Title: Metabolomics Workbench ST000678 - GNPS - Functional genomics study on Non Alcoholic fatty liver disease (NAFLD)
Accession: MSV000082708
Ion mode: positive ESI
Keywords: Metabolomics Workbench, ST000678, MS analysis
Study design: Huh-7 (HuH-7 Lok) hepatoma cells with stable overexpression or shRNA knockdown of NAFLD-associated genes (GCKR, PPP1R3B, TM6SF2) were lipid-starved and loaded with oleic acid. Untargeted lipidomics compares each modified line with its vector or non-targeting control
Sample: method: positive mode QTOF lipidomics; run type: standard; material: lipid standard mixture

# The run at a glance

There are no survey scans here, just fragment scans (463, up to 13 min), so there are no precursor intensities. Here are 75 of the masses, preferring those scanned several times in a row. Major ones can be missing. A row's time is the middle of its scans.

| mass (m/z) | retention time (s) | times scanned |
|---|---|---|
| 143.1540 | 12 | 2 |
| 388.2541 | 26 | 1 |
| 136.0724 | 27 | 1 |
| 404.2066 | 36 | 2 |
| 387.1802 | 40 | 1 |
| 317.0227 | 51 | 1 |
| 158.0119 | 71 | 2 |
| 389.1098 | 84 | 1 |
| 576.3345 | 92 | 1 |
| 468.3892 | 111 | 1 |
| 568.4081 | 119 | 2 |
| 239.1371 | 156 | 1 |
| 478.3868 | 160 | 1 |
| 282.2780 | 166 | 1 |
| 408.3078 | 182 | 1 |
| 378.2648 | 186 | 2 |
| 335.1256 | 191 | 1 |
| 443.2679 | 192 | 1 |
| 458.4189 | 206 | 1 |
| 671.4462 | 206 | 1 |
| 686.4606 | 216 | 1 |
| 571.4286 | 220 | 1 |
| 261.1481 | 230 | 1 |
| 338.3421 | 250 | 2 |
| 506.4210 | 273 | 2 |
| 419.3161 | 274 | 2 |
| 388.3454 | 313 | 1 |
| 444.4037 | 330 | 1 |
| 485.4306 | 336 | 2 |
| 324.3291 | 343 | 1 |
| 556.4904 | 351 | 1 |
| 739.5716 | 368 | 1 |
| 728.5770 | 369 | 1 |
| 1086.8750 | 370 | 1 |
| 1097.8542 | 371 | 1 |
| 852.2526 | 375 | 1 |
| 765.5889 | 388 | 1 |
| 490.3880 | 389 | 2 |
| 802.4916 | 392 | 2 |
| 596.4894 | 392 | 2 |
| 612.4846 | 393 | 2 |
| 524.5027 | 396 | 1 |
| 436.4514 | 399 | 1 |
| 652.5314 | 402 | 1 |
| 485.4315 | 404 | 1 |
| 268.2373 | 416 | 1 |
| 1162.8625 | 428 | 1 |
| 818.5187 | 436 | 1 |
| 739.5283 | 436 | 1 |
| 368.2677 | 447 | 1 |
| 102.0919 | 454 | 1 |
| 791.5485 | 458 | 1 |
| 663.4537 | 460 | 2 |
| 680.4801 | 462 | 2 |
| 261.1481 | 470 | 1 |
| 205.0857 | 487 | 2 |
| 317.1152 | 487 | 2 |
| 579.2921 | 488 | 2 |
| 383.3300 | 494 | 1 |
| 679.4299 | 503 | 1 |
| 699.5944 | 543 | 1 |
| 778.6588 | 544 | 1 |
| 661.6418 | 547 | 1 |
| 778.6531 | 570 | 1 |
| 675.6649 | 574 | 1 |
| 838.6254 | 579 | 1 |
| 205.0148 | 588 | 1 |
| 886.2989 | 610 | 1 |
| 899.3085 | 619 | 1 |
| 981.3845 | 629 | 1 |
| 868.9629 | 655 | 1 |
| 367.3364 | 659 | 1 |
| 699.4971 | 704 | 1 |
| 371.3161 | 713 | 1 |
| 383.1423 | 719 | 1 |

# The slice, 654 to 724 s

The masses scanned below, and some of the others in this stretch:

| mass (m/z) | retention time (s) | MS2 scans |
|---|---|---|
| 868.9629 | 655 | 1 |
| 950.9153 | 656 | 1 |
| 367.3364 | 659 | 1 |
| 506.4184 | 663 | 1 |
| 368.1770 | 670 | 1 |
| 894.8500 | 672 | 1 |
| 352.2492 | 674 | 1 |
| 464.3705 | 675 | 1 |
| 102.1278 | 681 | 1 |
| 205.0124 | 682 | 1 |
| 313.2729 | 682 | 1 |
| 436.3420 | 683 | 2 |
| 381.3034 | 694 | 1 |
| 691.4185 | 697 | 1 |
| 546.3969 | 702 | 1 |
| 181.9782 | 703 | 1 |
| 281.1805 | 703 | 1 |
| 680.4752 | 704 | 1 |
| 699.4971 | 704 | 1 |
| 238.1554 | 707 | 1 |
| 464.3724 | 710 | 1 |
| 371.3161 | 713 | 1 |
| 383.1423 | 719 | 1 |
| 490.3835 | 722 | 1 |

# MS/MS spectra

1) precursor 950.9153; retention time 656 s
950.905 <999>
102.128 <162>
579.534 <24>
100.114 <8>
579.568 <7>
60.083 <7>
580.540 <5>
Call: Tentative composition C60H120NO6+.
Peaks: m/z 579.534 C37H71O4+ | m/z 579.568 C38H75O3+ | m/z 950.905 precursor

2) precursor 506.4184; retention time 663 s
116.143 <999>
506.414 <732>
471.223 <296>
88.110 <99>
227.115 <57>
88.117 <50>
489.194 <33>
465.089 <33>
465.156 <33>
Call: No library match. Candidate ion formulas, none certain: C31H56NO4+, score 0.11. Low-mass fragments fit 116.143 C7H18N+.

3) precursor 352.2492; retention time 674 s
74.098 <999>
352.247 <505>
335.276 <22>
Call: Tentative composition C20H34NO4+. This scan alone may not settle the call.
Peaks: m/z 74.098 C4H12N+ | m/z 352.247 precursor

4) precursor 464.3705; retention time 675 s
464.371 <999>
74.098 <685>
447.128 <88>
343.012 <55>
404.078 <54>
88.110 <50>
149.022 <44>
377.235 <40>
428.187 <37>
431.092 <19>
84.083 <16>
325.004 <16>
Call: Tentative composition C28H50NO4+. This scan alone may not settle the call.

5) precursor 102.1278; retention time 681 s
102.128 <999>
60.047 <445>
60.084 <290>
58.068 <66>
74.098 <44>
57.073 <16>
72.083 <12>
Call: Tentative composition C6H16N+.

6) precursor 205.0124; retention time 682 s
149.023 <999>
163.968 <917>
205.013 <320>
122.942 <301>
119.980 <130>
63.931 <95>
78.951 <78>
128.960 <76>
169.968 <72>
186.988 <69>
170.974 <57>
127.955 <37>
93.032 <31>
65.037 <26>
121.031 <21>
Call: Tentative composition C10H5O5+. This scan alone may not settle the call. Some main peaks are unassigned, so the spectrum may be mixed.

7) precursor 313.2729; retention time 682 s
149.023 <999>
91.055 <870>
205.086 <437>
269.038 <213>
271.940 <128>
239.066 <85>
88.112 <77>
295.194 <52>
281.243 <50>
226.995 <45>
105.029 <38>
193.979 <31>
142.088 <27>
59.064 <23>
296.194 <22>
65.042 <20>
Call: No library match. No formula scored well. Low-mass fragments fit 91.055 C7H7+, 88.112 C5H14N+.

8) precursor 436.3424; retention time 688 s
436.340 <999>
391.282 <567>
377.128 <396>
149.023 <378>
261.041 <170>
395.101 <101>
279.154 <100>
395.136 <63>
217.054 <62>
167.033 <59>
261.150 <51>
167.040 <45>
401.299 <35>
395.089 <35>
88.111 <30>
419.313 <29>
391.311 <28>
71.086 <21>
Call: Tentative composition C26H46NO4+. The call may need more than this one scan.
Peaks: m/z 88.111 C5H14N+ | m/z 149.023 C8H5O3+ | m/z 167.033 C8H7O4+ | m/z 391.282 C24H39O4+ (C2H7N lost) | m/z 419.313 C26H43O4+ (NH3 lost) | m/z 436.340 precursor

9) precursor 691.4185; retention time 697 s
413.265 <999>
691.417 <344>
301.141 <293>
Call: Tentative composition C40H60NaO8+. This scan alone may not settle the call.
Peaks: m/z 301.141 C16H22NaO4+ | m/z 691.417 precursor

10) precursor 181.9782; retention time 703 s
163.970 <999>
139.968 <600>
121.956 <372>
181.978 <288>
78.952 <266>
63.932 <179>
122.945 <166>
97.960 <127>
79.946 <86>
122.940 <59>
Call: Likely inorganic or metal-containing ion.

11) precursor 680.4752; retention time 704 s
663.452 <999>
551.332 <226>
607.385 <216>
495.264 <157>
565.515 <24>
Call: Likely Tris(2,4-di-tert-butylphenyl)phosphate, CC(C)(C)c1ccc(OP(=O)(Oc2ccc(C(C)(C)C)cc2C(C)(C)C)Oc2ccc(C(C)(C)C)cc2C(C)(C)C)c(C(C)(C)C)c1 or a close isomer (C42H63O4P, [M+NH4]+). Likely class: Organic phosphoric acids and derivatives.
Peaks: m/z 495.264 C30H40O4P+ | m/z 551.332 C34H48O4P+ | m/z 663.452 C42H64O4P+ (NH3 lost)
Ranked candidates for C42H63O4P [M+NH4]+: Tris(2,4-di-tert-butylphenyl)phosphate, CC(C)(C)c1ccc(OP(=O)(Oc2ccc(C(C)(C)C)cc2C(C)(C)C)Oc2ccc(C(C)(C)C)cc2C(C)(C)C)c(C(C)(C)C)c1 0.36 | tris(3,5-ditert-butylphenyl) phosphate, CC(C)(C)c1cc(OP(=O)(Oc2cc(C(C)(C)C)cc(C(C)(C)C)c2)Oc2cc(C(C)(C)C)cc(C(C)(C)C)c2)cc(C(C)(C)C)c1 0.04 | none of these 0.60

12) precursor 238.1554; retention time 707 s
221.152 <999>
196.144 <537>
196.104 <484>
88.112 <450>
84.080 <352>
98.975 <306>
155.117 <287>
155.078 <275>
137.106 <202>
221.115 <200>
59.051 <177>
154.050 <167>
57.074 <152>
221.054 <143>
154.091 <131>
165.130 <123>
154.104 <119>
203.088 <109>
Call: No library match. No formula scored well. Losses from the precursor: C2H2O to 196.144. Low-mass fragments fit 88.112 C5H14N+, 84.080 C5H10N+.

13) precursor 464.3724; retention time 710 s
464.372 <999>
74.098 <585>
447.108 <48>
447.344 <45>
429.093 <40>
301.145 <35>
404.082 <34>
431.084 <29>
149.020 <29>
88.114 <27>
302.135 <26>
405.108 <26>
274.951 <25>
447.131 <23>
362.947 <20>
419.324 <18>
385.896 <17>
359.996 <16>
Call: Tentative composition C28H50NO4+.

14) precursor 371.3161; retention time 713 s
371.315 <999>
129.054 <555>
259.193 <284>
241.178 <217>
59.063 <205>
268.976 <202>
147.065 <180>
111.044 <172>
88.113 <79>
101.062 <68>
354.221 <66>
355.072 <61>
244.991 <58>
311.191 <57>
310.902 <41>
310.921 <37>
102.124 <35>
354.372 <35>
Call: Tentative composition C22H43O4+. This scan alone may not settle the call.
Peaks: m/z 111.044 C6H7O2+ | m/z 129.054 C6H9O3+ | m/z 147.065 C6H11O4+ | m/z 241.178 C14H25O3+ | m/z 371.315 precursor

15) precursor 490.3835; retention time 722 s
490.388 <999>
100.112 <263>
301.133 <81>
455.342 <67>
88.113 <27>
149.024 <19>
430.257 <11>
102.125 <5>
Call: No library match. No formula scored well. Low-mass fragments fit 100.112 C6H14N+, 88.113 C5H14N+.

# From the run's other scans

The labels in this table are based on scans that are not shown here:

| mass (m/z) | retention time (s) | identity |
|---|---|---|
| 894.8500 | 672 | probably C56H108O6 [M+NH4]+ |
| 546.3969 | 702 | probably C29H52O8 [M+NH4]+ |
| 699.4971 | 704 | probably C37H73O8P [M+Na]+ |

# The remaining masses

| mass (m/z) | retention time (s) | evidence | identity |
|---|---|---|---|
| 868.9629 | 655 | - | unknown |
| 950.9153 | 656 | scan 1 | tentatively C60H120NO6+ |
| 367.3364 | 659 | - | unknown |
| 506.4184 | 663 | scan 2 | unknown |
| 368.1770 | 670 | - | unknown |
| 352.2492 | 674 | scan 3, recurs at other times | tentatively C20H34NO4+ (perhaps background, or a peak's tail) |
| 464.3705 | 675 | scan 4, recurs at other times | tentatively C28H50NO4+ (perhaps background, or a peak's tail) |
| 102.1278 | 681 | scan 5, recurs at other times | tentatively C6H16N+ (perhaps background, or a peak's tail) |
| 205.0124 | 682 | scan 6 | tentatively C10H5O5+ (the spectrum may be mixed) |
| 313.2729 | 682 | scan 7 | unknown |
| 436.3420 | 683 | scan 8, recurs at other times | tentatively C26H46NO4+ (perhaps background, or a peak's tail) |
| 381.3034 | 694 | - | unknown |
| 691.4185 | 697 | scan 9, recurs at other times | tentatively C40H60NaO8+ (perhaps background, or a peak's tail) |
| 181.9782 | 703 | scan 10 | probably an inorganic or metal-containing ion |
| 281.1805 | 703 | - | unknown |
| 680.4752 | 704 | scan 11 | likely Tris(2,4-di-tert-butylphenyl)phosphate or an isomer, C42H63O4P [M+NH4]+, usually a lab contaminant |
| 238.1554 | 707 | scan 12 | unknown |
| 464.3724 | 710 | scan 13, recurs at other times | tentatively C28H50NO4+ (perhaps background, or a peak's tail) |
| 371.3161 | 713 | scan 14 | tentatively C22H43O4+ |
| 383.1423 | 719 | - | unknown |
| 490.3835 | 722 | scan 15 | unknown |